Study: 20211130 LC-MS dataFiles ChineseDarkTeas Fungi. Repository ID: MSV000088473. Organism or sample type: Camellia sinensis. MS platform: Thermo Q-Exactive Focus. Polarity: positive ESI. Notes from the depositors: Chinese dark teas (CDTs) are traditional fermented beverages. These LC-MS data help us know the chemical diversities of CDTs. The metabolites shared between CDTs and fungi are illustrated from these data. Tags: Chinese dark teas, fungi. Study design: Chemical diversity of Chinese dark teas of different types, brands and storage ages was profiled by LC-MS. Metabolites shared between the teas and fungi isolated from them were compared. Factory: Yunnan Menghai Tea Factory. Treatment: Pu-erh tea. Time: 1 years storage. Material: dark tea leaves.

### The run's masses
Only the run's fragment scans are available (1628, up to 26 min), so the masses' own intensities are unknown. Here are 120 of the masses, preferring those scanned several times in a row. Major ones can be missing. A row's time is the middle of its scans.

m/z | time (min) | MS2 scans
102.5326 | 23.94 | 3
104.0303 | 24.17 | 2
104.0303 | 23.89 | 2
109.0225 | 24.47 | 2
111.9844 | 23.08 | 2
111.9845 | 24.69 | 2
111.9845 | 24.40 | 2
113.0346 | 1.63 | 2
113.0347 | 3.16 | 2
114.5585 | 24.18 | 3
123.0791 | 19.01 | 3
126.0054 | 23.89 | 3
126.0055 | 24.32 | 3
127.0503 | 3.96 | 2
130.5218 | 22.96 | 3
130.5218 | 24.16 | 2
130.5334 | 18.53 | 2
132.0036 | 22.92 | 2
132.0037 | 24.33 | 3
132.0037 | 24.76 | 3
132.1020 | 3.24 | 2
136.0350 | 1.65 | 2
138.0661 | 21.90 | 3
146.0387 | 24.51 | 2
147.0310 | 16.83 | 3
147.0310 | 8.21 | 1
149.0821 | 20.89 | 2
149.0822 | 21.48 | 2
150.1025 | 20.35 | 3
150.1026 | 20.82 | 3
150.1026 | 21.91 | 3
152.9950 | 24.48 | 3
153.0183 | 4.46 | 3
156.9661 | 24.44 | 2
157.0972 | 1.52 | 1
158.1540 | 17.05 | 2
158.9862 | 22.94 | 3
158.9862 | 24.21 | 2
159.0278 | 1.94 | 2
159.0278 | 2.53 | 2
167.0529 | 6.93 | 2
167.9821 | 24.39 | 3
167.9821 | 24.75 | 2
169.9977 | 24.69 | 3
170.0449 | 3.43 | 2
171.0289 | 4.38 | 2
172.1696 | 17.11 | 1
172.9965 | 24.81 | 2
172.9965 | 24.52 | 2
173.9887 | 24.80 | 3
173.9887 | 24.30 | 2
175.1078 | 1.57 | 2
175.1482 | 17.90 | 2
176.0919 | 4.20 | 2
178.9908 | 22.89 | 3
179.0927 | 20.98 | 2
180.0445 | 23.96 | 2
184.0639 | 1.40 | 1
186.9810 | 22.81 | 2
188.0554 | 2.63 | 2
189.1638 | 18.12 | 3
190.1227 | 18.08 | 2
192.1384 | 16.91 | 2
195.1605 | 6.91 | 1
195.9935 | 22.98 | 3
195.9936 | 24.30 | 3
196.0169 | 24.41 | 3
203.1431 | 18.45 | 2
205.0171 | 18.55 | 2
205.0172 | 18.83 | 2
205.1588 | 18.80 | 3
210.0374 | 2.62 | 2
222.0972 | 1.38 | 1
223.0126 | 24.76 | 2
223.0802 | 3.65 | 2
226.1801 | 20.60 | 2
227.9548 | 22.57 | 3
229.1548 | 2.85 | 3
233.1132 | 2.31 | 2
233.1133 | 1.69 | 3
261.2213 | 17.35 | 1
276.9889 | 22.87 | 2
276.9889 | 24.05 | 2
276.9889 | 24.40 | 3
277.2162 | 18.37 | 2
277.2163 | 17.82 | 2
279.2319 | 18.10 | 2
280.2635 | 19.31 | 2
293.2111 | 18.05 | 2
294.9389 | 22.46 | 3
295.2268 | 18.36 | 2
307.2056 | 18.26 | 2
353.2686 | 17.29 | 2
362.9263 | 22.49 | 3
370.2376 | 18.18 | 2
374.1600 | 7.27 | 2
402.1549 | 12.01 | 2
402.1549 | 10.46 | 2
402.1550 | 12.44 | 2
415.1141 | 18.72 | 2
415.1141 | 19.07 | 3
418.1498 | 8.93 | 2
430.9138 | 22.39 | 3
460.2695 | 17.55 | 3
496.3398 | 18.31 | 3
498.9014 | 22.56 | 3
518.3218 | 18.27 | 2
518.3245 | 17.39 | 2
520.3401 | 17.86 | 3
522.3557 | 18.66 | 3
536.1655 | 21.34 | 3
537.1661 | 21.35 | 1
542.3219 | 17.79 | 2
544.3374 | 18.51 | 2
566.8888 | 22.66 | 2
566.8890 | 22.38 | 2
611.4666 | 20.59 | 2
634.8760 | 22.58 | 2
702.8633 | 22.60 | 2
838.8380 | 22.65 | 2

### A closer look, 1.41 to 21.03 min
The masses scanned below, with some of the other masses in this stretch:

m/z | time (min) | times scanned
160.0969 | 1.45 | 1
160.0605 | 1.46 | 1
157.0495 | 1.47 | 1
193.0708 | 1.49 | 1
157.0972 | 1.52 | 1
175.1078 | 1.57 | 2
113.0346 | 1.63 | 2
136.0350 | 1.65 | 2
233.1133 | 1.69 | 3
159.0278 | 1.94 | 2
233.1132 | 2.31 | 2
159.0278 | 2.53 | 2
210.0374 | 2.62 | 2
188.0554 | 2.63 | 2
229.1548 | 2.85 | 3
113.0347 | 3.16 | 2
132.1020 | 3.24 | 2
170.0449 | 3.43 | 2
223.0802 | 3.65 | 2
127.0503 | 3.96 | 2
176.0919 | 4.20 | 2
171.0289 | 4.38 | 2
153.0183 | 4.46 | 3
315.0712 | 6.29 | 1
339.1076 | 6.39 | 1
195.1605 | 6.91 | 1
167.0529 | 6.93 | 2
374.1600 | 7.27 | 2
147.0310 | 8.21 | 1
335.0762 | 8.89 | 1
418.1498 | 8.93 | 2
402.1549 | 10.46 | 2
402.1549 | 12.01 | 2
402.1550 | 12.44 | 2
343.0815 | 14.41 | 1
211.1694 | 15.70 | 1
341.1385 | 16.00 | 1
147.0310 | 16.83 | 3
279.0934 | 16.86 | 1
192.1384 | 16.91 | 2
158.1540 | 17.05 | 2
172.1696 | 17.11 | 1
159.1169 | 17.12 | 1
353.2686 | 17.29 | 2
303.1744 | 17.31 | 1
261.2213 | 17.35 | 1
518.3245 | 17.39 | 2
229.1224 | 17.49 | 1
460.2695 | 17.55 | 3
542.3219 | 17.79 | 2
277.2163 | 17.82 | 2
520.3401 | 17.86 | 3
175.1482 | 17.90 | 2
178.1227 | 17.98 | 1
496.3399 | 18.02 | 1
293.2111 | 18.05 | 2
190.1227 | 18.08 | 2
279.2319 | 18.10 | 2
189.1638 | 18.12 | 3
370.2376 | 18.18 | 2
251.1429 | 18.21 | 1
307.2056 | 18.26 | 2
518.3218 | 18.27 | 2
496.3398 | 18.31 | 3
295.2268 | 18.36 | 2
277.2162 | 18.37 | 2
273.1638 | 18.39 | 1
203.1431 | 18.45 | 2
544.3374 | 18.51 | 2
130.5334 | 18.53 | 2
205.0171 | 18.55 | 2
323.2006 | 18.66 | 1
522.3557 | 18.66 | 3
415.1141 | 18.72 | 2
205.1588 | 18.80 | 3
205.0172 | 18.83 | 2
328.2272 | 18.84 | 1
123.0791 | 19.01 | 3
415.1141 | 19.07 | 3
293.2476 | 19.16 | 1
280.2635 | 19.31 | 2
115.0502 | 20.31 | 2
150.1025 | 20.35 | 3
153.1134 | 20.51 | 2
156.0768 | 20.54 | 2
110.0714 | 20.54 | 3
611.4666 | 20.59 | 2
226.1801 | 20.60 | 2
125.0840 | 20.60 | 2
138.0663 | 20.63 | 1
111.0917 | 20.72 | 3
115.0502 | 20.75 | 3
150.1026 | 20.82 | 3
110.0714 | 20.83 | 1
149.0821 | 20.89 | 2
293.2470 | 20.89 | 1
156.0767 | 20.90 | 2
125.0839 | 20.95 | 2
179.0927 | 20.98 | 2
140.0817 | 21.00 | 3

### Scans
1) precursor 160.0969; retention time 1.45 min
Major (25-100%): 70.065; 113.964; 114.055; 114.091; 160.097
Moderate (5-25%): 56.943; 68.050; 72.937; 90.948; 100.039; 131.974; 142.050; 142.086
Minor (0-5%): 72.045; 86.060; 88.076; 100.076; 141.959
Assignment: Likely formula C7H13NO3 ([M+H]+, ion C7H14NO3+). Confidence 0.89.
Structure candidates for C7H13NO3 [M+H]+, most likely first:
  Medicanine, O=C(O)C1CCN1CCCO (0.42)
  1-(2-hydroxyethyl)pyrrolidine-2-carboxylic acid, O=C(O)C1CCCN1CCO (0.06)
  1-(1-hydroxyethyl)pyrrolidine-2-carboxylic acid, CC(O)N1CCCC1C(=O)O (0.05)
  not listed (0.47)
Assigned peaks:
  160.097 = C7H14NO3+ (precursor)
  142.086 = C7H12NO2+ (loss of H2O)
  114.091 = C6H12NO+ (loss of CH2O2)
  114.055 = C5H8NO2+ (loss of C2H6O)
  100.076 = C5H10NO+ (loss of C2H4O2)
  100.039 = C4H6NO2+ (loss of C3H8O)
  88.076 = C4H10NO+ (loss of C3H4O2)
  72.045 = C3H6NO+ (loss of C4H8O2)
  70.065 = C4H8N+ (loss of C3H6O3)
  68.050 = C4H6N+ (loss of C3H8O3)

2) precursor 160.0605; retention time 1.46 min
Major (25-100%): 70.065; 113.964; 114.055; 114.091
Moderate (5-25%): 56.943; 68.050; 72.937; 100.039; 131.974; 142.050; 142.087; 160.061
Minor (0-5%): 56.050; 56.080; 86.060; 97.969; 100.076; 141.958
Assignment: Ion formula C6H10NO4+; adduct and structure open. Confidence 0.97.
Structure candidates for C6H9NO4 [M+H]+, most likely first:
  2-(ethylideneamino)butanedioic acid, CC=NC(CC(=O)O)C(=O)O (0.07)
  pyrrolidine-1,2-dicarboxylic acid, O=C(O)C1CCCN1C(=O)O (0.05)
  2-iminohexanedioic acid, N=C(CCCC(=O)O)C(=O)O (0.04)
  not listed (0.84)
Assigned peaks:
  160.061 = C6H10NO4+ (precursor)
  142.050 = C6H8NO3+ (loss of H2O)
  114.055 = C5H8NO2+ (loss of CH2O2)
  100.039 = C4H6NO2+ (loss of C2H4O2)
  70.065 = C4H8N+ (loss of C2H2O4)
  68.050 = C4H6N+ (loss of C2H4O4)

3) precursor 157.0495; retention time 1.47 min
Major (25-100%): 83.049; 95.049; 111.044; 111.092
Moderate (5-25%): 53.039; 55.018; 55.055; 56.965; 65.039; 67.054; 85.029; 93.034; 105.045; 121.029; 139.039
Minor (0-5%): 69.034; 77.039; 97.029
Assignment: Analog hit: Quinic acid | O=C(O)C1(O)CC(O)C(O)C(O)C1 | [M+H-H2O]+ | delta -18.0106 | -H2O. (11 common, 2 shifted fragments) That gives C7H9O4+. Treat the relationship as a lead only.
Assigned peaks:
  139.039 = C7H7O3+ (loss of H2O)
  121.029 = C7H5O2+ (loss of 2 H2O)
  111.044 = C6H7O2+ (loss of CH2O2)
  97.029 = C5H5O2+ (loss of C2H4O2)
  95.049 = C6H7O+ (loss of CH2O3)
  93.034 = C6H5O+ (loss of CH2O2 + H2O)
  85.029 = C4H5O2+ (loss of C3H4O2)
  83.049 = C5H7O+ (loss of C2H2O3)
  77.039 = C6H5+ (loss of CH4O4)
  69.034 = C4H5O+ (loss of C3H4O3)
  67.054 = C5H7+ (loss of C2H2O4)
  65.039 = C5H5+ (loss of C2H4O4)
  55.055 = C4H7+ (loss of C3H2O4)
  55.018 = C3H3O+ (loss of C4H6O3)

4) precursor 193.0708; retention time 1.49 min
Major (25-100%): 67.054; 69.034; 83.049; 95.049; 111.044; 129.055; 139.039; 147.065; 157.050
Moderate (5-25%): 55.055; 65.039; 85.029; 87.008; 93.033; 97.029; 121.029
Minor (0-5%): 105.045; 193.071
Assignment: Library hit: Quinic acid; C7H12O6; [M+H]+; C1(O)CC(O)(C(=O)O)CC(O)C1O. Class: Organic oxygen compounds / Organooxygen compounds.
Assigned peaks:
  193.071 = C7H13O6+ (precursor)
  157.050 = C7H9O4+ (loss of 2 H2O)
  147.065 = C6H11O4+ (loss of CH2O2)
  139.039 = C7H7O3+ (loss of 3 H2O)
  129.055 = C6H9O3+ (loss of CH2O2 + H2O)
  121.029 = C7H5O2+
  111.044 = C6H7O2+
  97.029 = C5H5O2+
  95.049 = C6H7O+
  93.033 = C6H5O+
  87.008 = C3H3O3+ (loss of C4H10O3)
  85.029 = C4H5O2+ (loss of C3H8O4)
  83.049 = C5H7O+ (loss of C2H6O5)
  69.034 = C4H5O+ (loss of C3H8O5)
  67.054 = C5H7+ (loss of C2H6O6)
  65.039 = C5H5+
  55.055 = C4H7+ (loss of C3H6O6)

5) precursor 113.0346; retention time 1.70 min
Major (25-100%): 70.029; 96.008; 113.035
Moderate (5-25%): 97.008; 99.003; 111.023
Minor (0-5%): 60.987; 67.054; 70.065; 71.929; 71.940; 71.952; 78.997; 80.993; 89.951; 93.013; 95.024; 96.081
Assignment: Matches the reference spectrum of Uracil. Formula C4H4N2O2, ion [M+H]+, structure O=c1cc[nH]c(=O)[nH]1. Compound class: Diazines.
Assigned peaks:
  113.035 = C4H5N2O2+ (precursor)
  96.008 = C4H2NO2+ (loss of NH3)
  95.024 = C4H3N2O+ (loss of H2O)
  70.029 = C3H4NO+ (loss of HNCO)

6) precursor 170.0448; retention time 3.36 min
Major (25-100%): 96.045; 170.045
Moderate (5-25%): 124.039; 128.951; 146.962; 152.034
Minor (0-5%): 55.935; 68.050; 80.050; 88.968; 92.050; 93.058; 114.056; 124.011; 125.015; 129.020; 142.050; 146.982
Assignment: Likely formula C7H7NO4 ([M+H]+, ion C7H8NO4+). Confidence 0.95.
Structure candidates for C7H7NO4 [M+H]+, most likely first:
  5-amino-2,3-dihydroxybenzoic acid, Nc1cc(O)c(O)c(C(=O)O)c1 (0.11)
  4-amino-2,5-dihydroxybenzoic acid, Nc1cc(O)c(C(=O)O)cc1O (0.06)
  3,5-Dihydroxyanthranilic acid, Nc1c(O)cc(O)cc1C(=O)O (0.04)
  not listed (0.79)
Assigned peaks:
  170.045 = C7H8NO4+ (precursor)
  152.034 = C7H6NO3+ (loss of H2O)
  142.050 = C6H8NO3+ (loss of CO)
  124.039 = C6H6NO2+ (loss of CH2O2)
  114.056 = C5H8NO2+ (loss of C2O2)
  96.045 = C5H6NO+ (loss of C2H2O3)
  92.050 = C6H6N+ (loss of CH2O4)
  80.050 = C5H6N+ (loss of C2H2O4)
  68.050 = C4H6N+ (loss of C3H2O4)

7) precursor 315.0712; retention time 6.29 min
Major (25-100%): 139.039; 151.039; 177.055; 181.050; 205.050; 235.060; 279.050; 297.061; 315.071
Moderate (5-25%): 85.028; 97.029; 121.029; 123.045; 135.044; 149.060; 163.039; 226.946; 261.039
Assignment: Ion formula C13H15O9+; adduct and structure open. Confidence 0.98.
Assigned peaks:
  315.071 = C13H15O9+ (precursor)
  297.061 = C13H13O8+ (loss of H2O)
  279.050 = C13H11O7+ (loss of 2 H2O)
  261.039 = C13H9O6+ (loss of 3 H2O)
  235.060 = C12H11O5+ (loss of CH4O4)
  205.050 = C11H9O4+ (loss of C2H6O5)
  181.050 = C9H9O4+ (loss of C4H6O5)
  177.055 = C10H9O3+ (loss of C3H6O6)
  163.039 = C9H7O3+ (loss of C4H8O6)
  151.039 = C8H7O3+ (loss of C5H8O6)
  149.060 = C9H9O2+ (loss of C4H6O7)
  139.039 = C7H7O3+ (loss of C6H8O6)
  135.044 = C8H7O2+ (loss of C5H8O7)
  123.045 = C7H7O2+ (loss of C6H8O7)
  121.029 = C7H5O2+ (loss of C6H10O7)
  97.029 = C5H5O2+
  85.028 = C4H5O2+

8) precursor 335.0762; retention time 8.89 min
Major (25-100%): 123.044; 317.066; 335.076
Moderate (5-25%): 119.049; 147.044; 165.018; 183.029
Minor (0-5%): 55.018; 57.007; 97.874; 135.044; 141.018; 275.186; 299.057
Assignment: Likely formula C16H14O8 ([M+H]+, ion C16H15O8+). Confidence 0.96.
Structure candidates for C16H14O8 [M+H]+, most likely first:
  O=C(O)c1c(O)cc(O)c2c1OC(c1ccc(O)c(O)c1)C(O)C2 (in silico) (0.14)
  not listed (0.86)
Assigned peaks:
  335.076 = C16H15O8+ (precursor)
  317.066 = C16H13O7+ (loss of H2O)
  183.029 = C8H7O5+ (loss of C8H8O3)
  165.018 = C8H5O4+ (loss of C8H10O4)
  147.044 = C9H7O2+ (loss of C7H8O6)
  123.044 = C7H7O2+
  119.049 = C8H7O+

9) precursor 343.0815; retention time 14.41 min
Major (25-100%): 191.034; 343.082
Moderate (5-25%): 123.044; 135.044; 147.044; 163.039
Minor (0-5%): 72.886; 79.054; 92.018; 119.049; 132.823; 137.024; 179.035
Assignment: Likely formula C18H14O7 ([M+H]+, ion C18H15O7+). Confidence 0.99. Class: Flavonoids.
Structure candidates for C18H14O7 [M+H]+, most likely first:
  O=c1ccc2c(O)cc3c(c2o1)CC(O)C(c1ccc(O)c(O)c1)O3 (0.14)
  Phyllocoumarin, O=c1ccc2c3c(c(O)cc2o1)CC(O)C(c1ccc(O)c(O)c1)O3 (0.10)
  not listed (0.76)
Assigned peaks:
  343.082 = C18H15O7+ (precursor)
  191.034 = C10H7O4+ (loss of C8H8O3)
  163.039 = C9H7O3+ (loss of C9H8O4)
  147.044 = C9H7O2+ (loss of C9H8O5)
  137.024 = C7H5O3+
  135.044 = C8H7O2+
  123.044 = C7H7O2+
  119.049 = C8H7O+

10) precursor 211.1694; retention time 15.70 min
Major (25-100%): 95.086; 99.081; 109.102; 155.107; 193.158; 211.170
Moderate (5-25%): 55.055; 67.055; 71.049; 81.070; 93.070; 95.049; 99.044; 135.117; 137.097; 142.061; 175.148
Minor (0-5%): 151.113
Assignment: Ion formula C13H23O2+; adduct and structure open. Confidence 0.99.
Assigned peaks:
  211.170 = C13H23O2+ (precursor)
  193.158 = C13H21O+ (loss of H2O)
  175.148 = C13H19+ (loss of 2 H2O)
  155.107 = C9H15O2+ (loss of C4H8)
  151.113 = C10H15O+ (loss of C3H8O)
  137.097 = C9H13O+ (loss of C4H10O)
  135.117 = C10H15+ (loss of C3H8O2)
  109.102 = C8H13+ (loss of C5H10O2)
  99.081 = C6H11O+ (loss of C7H12O)
  99.044 = C5H7O2+ (loss of C8H16)
  95.086 = C7H11+ (loss of C6H12O2)
  95.049 = C6H7O+ (loss of C7H16O)
  93.070 = C7H9+ (loss of C6H14O2)
  81.070 = C6H9+ (loss of C7H14O2)
  71.049 = C4H7O+ (loss of C9H16O)
  67.055 = C5H7+ (loss of C8H16O2)
  55.055 = C4H7+ (loss of C9H16O2)

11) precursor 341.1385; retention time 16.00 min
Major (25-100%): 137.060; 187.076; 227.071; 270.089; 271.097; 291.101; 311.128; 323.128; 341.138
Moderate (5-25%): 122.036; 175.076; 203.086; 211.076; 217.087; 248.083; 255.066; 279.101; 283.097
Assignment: Ion formula C20H21O5+; adduct and structure open. Confidence 1.00.
Assigned peaks:
  341.138 = C20H21O5+ (precursor)
  323.128 = C20H19O4+ (loss of H2O)
  311.128 = C19H19O4+ (loss of CH2O)
  291.101 = C19H15O3+
  283.097 = C17H15O4+ (loss of C3H6O)
  279.101 = C18H15O3+ (loss of C2H6O2)
  271.097 = C16H15O4+ (loss of C4H6O)
  270.089 = C16H14O4+•
  255.066 = C15H11O4+ (loss of C5H10O)
  248.083 = C17H12O2+•
  227.071 = C14H11O3+ (loss of C6H10O2)
  217.087 = C13H13O3+ (loss of C7H8O2)
  211.076 = C14H11O2+ (loss of C6H10O3)
  203.086 = C16H11+ (loss of C4H10O5)
  187.076 = C12H11O2+ (loss of C8H10O3)
  175.076 = C11H11O2+ (loss of C9H10O3)
  137.060 = C8H9O2+

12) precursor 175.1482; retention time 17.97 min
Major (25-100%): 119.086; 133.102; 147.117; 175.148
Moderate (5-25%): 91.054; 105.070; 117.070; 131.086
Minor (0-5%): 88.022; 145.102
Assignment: Ion formula C13H19+; adduct and structure open. Confidence 1.00.
Assigned peaks:
  175.148 = C13H19+ (precursor)
  147.117 = C11H15+ (loss of C2H4)
  145.102 = C11H13+ (loss of C2H6)
  133.102 = C10H13+ (loss of C3H6)
  131.086 = C10H11+ (loss of C3H8)
  119.086 = C9H11+ (loss of C4H8)
  117.070 = C9H9+ (loss of C4H10)
  105.070 = C8H9+ (loss of C5H10)
  91.054 = C7H7+ (loss of C6H12)

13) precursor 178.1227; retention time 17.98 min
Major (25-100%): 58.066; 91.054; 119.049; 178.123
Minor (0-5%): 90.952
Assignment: Likely formula C11H15NO ([M+H]+, ion C11H16NO+). Confidence 0.95.
Assigned peaks:
  178.123 = C11H16NO+ (precursor)
  119.049 = C8H7O+ (loss of C3H9N)
  91.054 = C7H7+ (loss of C4H9NO)
  58.066 = C3H8N+ (loss of C8H8O)

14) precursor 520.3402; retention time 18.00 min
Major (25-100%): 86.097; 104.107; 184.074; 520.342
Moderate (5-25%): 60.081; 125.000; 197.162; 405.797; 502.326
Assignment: [M+H]+ of LPC 18:2, C26H50NO7P (rule-based lipid annotation). Double-bond position and branching are not determined.
Assigned peaks:
  520.342 = C26H51NO7P+ (precursor)
  184.074 = C5H15NO4P+
  125.000 = C2H6O4P+
  104.107 = C5H14NO+
  86.097 = C5H12N+
  60.081 = C3H10N+

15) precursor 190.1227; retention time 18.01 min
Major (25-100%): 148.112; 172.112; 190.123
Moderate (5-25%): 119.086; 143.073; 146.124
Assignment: Ion formula C12H16NO+; adduct and structure open. Confidence 0.99.
Structure candidates for C12H15NO [M+H]+, most likely first:
  N-(4-propylphenyl)prop-2-enamide, C=CC(=O)Nc1ccc(CCC)cc1 (0.17)
  2-(7-ethyl-1H-indol-3-yl)ethanol, CCc1cccc2c(CCO)c[nH]c12 (0.08)
  not listed (0.75)
Assigned peaks:
  190.123 = C12H16NO+ (precursor)
  172.112 = C12H14N+ (loss of H2O)
  148.112 = C10H14N+ (loss of C2H2O)
  143.073 = C10H9N+•
  119.086 = C9H11+ (loss of C3H5NO)

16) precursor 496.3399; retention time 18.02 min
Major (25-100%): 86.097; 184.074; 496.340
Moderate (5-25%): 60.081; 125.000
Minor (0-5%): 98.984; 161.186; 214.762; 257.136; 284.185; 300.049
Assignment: Ion formula C24H51NO7P+; adduct and structure open. Confidence 1.00. Class: Glycerophospholipids.
Assigned peaks:
  496.340 = C24H51NO7P+ (precursor)
  184.074 = C5H15NO4P+
  125.000 = C2H6O4P+
  98.984 = H4O4P+
  86.097 = C5H12N+
  60.081 = C3H10N+

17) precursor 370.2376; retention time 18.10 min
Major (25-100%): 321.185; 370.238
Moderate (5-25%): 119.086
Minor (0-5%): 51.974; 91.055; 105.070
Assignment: Ion formula C23H32NO3+; adduct and structure open. Confidence 0.99.
Assigned peaks:
  370.238 = C23H32NO3+ (precursor)
  321.185 = C22H25O2+
  119.086 = C9H11+
  105.070 = C8H9+
  91.055 = C7H7+

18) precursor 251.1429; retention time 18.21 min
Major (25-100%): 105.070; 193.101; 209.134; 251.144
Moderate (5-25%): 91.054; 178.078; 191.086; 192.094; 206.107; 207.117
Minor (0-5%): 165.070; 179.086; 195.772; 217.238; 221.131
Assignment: Ion formula C18H19O+; adduct and structure open. Confidence 0.97.
Assigned peaks:
  251.144 = C18H19O+ (precursor)
  209.134 = C16H17+ (loss of C2H2O)
  207.117 = C16H15+ (loss of C2H4O)
  193.101 = C15H13+ (loss of C3H6O)
  192.094 = C15H12+•
  191.086 = C15H11+ (loss of C3H8O)
  179.086 = C14H11+ (loss of C4H8O)
  178.078 = C14H10+•
  165.070 = C13H9+ (loss of C5H10O)
  105.070 = C8H9+ (loss of C10H10O)
  91.054 = C7H7+ (loss of C11H12O)

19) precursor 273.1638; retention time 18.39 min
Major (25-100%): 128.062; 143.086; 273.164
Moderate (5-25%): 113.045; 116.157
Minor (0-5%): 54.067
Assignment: Ion formula probably C21H21+. Confidence 0.84.
Assigned peaks:
  273.164 = C21H21+ (precursor)
  143.086 = C11H11+ (loss of C10H10)
  128.062 = C10H8+•

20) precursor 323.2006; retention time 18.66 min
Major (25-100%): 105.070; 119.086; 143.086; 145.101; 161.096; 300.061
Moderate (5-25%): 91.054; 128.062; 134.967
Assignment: Ion formula C22H27O2+; adduct and structure open. Confidence 0.99.
Assigned peaks:
  161.096 = C11H13O+ (loss of C11H14O)
  145.101 = C11H13+ (loss of C11H14O2)
  143.086 = C11H11+ (loss of C11H16O2)
  128.062 = C10H8+•
  119.086 = C9H11+
  105.070 = C8H9+
  91.054 = C7H7+

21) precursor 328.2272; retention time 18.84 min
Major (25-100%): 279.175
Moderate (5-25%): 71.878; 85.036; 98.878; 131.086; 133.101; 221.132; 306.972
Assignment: Likely formula C21H26O2 ([M+NH4]+, ion C21H30NO2+). Confidence 0.90.
Assigned peaks:
  279.175 = C20H23O+
  133.101 = C10H13+ (loss of C11H17NO2)
  131.086 = C10H11+ (loss of C11H19NO2)

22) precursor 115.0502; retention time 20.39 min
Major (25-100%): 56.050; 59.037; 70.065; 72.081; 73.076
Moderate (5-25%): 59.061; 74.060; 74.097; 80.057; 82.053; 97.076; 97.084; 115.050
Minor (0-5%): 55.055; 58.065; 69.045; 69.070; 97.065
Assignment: Ion formula probably C4H7N2O2+.

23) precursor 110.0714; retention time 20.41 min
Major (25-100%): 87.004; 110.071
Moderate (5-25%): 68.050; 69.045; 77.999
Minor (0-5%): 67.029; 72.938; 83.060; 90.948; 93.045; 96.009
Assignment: Ion formula probably C5H8N3+.

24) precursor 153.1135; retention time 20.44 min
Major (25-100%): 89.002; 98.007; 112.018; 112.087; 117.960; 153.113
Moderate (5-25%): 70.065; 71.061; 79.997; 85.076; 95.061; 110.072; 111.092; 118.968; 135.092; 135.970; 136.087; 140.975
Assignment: Ion formula C7H13N4+; adduct and structure open. Much of the strong signal is not assigned to this ion.

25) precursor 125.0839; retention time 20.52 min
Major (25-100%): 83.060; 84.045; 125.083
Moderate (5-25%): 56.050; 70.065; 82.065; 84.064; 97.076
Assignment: Low-mass fragments fit 97.076 C5H9N2+, 84.045 C4H6NO+, 83.060 C4H7N2+, 82.065 C5H8N+, 70.065 C4H8N+, 56.050 C3H6N+. Often a marker: 84.045 (glutamate or glutamine fragment), 70.065 (proline immonium); isomers are possible. No confident formula. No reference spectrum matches.

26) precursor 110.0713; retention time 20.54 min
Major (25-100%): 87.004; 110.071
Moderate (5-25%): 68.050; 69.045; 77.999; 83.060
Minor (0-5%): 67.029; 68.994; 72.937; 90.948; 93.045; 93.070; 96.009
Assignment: Ion formula probably C5H8N3+.

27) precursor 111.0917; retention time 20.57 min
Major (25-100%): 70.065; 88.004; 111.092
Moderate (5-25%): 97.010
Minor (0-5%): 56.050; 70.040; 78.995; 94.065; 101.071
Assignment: Ion formula C6H11N2+; adduct and structure open.

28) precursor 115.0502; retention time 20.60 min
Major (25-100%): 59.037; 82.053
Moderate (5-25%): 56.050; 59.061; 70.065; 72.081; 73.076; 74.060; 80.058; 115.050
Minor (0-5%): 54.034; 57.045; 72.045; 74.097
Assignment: Ion formula probably C4H7N2O2+. Confidence 0.62.
Assigned peaks:
  115.050 = C4H7N2O2+ (precursor)
  59.061 = C2H7N2+ (loss of C2O2)
  56.050 = C3H6N+ (loss of CHNO2)

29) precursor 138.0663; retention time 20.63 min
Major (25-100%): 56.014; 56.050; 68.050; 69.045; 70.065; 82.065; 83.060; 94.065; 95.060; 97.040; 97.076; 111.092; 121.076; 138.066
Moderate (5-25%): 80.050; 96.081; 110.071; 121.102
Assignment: Ion formula C6H8N3O+; adduct and structure open. Confidence 1.00.
Assigned peaks:
  138.066 = C6H8N3O+ (precursor)
  110.071 = C5H8N3+ (loss of CO)
  97.040 = C4H5N2O+ (loss of C2H3N)
  95.060 = C5H7N2+ (loss of HNCO)
  83.060 = C4H7N2+ (loss of C2HNO)
  82.065 = C5H8N+ (loss of CN2O)
  80.050 = C5H6N+ (loss of CH2N2O)
  70.065 = C4H8N+ (loss of C2N2O)
  69.045 = C3H5N2+ (loss of C3H3NO)
  68.050 = C4H6N+ (loss of C2H2N2O)
  56.050 = C3H6N+ (loss of C3H2N2O)
  56.014 = C2H2NO+ (loss of C4H6N2)

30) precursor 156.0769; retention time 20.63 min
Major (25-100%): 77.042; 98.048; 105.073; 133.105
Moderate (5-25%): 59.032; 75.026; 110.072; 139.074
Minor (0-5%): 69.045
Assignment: Ion formula probably C6H10N3O2+. This scan alone may not settle the call. Much of the strong signal is not assigned to this ion.

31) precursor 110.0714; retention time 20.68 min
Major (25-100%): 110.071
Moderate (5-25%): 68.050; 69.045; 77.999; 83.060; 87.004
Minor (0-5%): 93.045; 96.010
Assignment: Ion formula C5H8N3+; adduct and structure open. Confidence 1.00.
Assigned peaks:
  110.071 = C5H8N3+ (precursor)
  93.045 = C5H5N2+ (loss of NH3)
  83.060 = C4H7N2+ (loss of HCN)
  69.045 = C3H5N2+ (loss of C2H3N)
  68.050 = C4H6N+ (loss of CH2N2)

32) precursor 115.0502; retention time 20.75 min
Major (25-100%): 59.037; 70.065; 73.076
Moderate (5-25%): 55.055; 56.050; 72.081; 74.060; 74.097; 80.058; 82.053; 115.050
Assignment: Ion formula probably C4H7N2O2+.

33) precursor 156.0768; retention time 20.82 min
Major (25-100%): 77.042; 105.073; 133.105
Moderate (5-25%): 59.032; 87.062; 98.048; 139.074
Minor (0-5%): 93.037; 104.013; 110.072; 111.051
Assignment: Ion formula probably C6H10N3O2+. This scan alone may not settle the call. Much of the strong signal is not assigned to this ion.

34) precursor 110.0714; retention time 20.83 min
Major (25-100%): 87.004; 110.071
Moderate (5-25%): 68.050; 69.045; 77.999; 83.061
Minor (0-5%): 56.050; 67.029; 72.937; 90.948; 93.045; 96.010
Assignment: Ion formula probably C5H8N3+. Confidence 0.76.
Assigned peaks:
  110.071 = C5H8N3+ (precursor)
  93.045 = C5H5N2+ (loss of NH3)
  83.061 = C4H7N2+ (loss of HCN)
  69.045 = C3H5N2+ (loss of C2H3N)
  68.050 = C4H6N+ (loss of CH2N2)

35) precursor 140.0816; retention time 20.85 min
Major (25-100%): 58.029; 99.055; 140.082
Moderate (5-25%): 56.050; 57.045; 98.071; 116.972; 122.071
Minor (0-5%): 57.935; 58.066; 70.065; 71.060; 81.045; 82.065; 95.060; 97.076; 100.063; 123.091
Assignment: Likely formula C6H9N3O ([M+H]+, ion C6H10N3O+). Confidence 0.88.
Structure candidates for C6H9N3O [M+H]+, most likely first:
  2-methoxy-4,6-dimethyl-1,3,5-triazine, COc1nc(C)nc(C)n1 (0.15)
  not listed (0.85)
Assigned peaks:
  140.082 = C6H10N3O+ (precursor)
  122.071 = C6H8N3+ (loss of H2O)
  99.055 = C4H7N2O+ (loss of C2H3N)
  98.071 = C4H8N3+ (loss of C2H2O)
  81.045 = C4H5N2+ (loss of C2H5NO)
  58.029 = C2H4NO+ (loss of C4H6N2)
  57.045 = C2H5N2+ (loss of C4H5NO)
  56.050 = C3H6N+ (loss of C3H4N2O)

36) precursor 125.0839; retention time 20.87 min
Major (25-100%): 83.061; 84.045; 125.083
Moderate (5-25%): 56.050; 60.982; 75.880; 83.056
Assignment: Low-mass fragments fit 84.045 C4H6NO+, 83.061 C4H7N2+, 56.050 C3H6N+. Often a marker: 84.045 (glutamate or glutamine fragment); isomers are possible. No confident formula. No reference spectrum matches.

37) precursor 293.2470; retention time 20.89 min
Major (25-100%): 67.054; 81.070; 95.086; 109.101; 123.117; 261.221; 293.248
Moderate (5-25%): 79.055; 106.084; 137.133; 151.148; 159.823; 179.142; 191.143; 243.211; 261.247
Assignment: Ion formula C19H33O2+; adduct and structure open. Confidence 1.00. Class: Fatty Acyls.
Assigned peaks:
  293.248 = C19H33O2+ (precursor)
  261.221 = C18H29O+ (loss of CH4O)
  243.211 = C18H27+
  191.143 = C13H19O+ (loss of C6H14O)
  151.148 = C11H19+ (loss of C8H14O2)
  137.133 = C10H17+ (loss of C9H16O2)
  123.117 = C9H15+ (loss of C10H18O2)
  109.101 = C8H13+ (loss of C11H20O2)
  95.086 = C7H11+ (loss of C12H22O2)
  81.070 = C6H9+
  79.055 = C6H7+
  67.054 = C5H7+

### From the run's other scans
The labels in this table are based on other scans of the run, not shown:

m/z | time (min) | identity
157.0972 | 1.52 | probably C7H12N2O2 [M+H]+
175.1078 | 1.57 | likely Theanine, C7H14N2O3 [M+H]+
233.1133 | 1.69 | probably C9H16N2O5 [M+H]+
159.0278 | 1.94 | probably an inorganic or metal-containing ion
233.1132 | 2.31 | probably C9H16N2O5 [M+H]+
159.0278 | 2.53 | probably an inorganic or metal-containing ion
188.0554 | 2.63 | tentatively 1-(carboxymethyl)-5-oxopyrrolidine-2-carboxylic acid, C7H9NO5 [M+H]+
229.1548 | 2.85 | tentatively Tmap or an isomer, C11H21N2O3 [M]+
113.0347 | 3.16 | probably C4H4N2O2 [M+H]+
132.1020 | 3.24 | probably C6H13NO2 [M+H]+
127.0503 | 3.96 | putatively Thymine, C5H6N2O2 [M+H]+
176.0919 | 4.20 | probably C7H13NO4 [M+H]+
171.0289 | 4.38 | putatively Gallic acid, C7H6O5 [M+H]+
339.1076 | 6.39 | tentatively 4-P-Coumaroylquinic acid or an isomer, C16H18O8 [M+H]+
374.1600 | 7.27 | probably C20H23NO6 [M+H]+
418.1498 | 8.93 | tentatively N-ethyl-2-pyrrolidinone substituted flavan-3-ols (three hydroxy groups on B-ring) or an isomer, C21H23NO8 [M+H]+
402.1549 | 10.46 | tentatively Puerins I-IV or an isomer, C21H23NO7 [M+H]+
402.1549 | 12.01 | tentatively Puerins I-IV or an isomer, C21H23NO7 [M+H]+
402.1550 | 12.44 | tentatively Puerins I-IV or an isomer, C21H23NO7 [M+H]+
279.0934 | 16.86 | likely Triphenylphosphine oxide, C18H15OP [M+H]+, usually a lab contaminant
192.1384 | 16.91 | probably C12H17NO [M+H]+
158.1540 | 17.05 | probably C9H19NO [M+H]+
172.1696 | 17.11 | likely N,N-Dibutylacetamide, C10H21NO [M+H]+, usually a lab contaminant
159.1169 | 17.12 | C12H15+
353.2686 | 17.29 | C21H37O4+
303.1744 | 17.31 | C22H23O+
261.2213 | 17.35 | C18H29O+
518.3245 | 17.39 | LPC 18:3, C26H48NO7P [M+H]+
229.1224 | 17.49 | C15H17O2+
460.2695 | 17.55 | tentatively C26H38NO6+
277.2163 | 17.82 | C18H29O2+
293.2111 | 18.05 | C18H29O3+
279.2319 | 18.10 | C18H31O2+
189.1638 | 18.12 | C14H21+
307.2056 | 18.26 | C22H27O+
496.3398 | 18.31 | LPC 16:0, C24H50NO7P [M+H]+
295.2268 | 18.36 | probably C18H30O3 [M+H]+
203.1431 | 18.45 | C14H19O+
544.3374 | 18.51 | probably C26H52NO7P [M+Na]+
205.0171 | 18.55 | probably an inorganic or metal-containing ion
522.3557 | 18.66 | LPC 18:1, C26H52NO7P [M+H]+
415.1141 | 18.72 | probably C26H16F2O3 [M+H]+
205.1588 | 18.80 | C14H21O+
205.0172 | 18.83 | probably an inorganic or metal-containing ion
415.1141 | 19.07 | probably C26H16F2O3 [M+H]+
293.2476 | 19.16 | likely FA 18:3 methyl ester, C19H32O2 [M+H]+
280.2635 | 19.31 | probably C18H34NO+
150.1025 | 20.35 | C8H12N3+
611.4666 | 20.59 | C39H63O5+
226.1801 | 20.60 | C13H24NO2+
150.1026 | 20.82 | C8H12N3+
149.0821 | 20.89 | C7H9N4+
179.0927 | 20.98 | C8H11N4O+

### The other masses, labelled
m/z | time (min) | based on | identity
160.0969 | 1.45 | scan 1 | probably C7H13NO3 [M+H]+
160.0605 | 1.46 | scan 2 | C6H10NO4+
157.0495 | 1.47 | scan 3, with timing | probably [M+H-2H2O]+ of the molecule that gives 193.0708 (putatively Quinic acid)
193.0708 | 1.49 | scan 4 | putatively Quinic acid, C7H12O6 [M+H]+
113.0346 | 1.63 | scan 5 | putatively Uracil, C4H4N2O2 [M+H]+
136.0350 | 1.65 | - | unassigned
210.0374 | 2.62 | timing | probably [M+Na]+ of the molecule that gives 188.0554 (C7H9NO5)
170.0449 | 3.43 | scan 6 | probably C7H7NO4 [M+H]+
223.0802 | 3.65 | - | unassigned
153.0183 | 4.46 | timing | probably [M+H-H2O]+ of the molecule that gives 171.0289 (putatively Gallic acid)
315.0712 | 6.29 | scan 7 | C13H15O9+
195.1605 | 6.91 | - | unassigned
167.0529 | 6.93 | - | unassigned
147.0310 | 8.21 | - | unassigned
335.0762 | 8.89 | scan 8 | probably C16H14O8 [M+H]+
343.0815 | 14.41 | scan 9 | probably C18H14O7 [M+H]+
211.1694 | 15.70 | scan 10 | C13H23O2+
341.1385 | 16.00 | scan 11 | C20H21O5+
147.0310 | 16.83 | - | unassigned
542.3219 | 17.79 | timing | probably [M+Na]+ of the molecule that gives 520.3401 (LPC 18:2)
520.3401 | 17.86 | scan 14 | LPC 18:2, C26H50NO7P [M+H]+
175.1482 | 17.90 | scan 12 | C13H19+
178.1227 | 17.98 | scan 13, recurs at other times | probably C11H15NO [M+H]+ (perhaps background, or a peak's tail)
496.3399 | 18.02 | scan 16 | C24H51NO7P+
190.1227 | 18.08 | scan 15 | C12H16NO+
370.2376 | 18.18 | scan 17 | C23H32NO3+
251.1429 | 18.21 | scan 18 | C18H19O+
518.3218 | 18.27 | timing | probably [M+Na]+ of the molecule that gives 496.3398 (LPC 16:0)
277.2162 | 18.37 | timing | probably [M+H-H2O]+ of the molecule that gives 295.2268 (C18H30O3)
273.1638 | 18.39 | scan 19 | tentatively C21H21+
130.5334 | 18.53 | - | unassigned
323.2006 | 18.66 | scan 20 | C22H27O2+
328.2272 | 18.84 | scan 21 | probably C21H26O2 [M+NH4]+
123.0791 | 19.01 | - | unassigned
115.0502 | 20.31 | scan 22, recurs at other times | tentatively C4H7N2O2+ (perhaps background, or a peak's tail)
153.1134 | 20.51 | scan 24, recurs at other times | probably C7H13N4+ (the spectrum may be mixed) (perhaps background, or a peak's tail)
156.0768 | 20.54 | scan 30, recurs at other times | tentatively C6H10N3O2+ (the spectrum may be mixed) (perhaps background, or a peak's tail)
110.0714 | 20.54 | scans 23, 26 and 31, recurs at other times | tentatively C5H8N3+ (perhaps background, or a peak's tail)
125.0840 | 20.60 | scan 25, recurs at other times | unassigned (perhaps background, or a peak's tail)
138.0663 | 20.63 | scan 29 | C6H8N3O+
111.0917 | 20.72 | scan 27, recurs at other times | probably C6H11N2+ (perhaps background, or a peak's tail)
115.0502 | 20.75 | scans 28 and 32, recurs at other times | tentatively C4H7N2O2+ (perhaps background, or a peak's tail)
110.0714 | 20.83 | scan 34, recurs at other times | tentatively C5H8N3+ (perhaps background, or a peak's tail)
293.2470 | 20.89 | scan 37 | C19H33O2+
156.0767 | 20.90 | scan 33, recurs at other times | tentatively C6H10N3O2+ (the spectrum may be mixed) (perhaps background, or a peak's tail)
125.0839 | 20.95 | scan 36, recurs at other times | unassigned (perhaps background, or a peak's tail)
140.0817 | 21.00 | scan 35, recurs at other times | probably C6H9N3O [M+H]+ (perhaps background, or a peak's tail)

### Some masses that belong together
- At 1.49 min, 2 masses probably come from one molecule, putatively Quinic acid (C7H12O6): 193.0708 [M+H]+ and 157.0495 [M+H-2H2O]+.
- At 2.63 min, 2 masses probably come from one molecule, tentatively 1-(carboxymethyl)-5-oxopyrrolidine-2-carboxylic acid (C7H9NO5): 188.0554 [M+H]+ and 210.0374 [M+Na]+.
- At 4.38 min, 2 masses probably come from one molecule, putatively Gallic acid (C7H6O5): 171.0289 [M+H]+ and 153.0183 [M+H-H2O]+.
- At 17.86 min, 2 masses probably come from one molecule, LPC 18:2 (C26H50NO7P): 520.3401 [M+H]+ and 542.3219 [M+Na]+.
- At 18.31 min, 2 masses probably come from one molecule, LPC 16:0 (C24H50NO7P): 496.3398 [M+H]+ and 518.3218 [M+Na]+.
- At 18.36 min, 2 masses probably come from one molecule, C18H30O3: 295.2268 [M+H]+ and 277.2162 [M+H-H2O]+.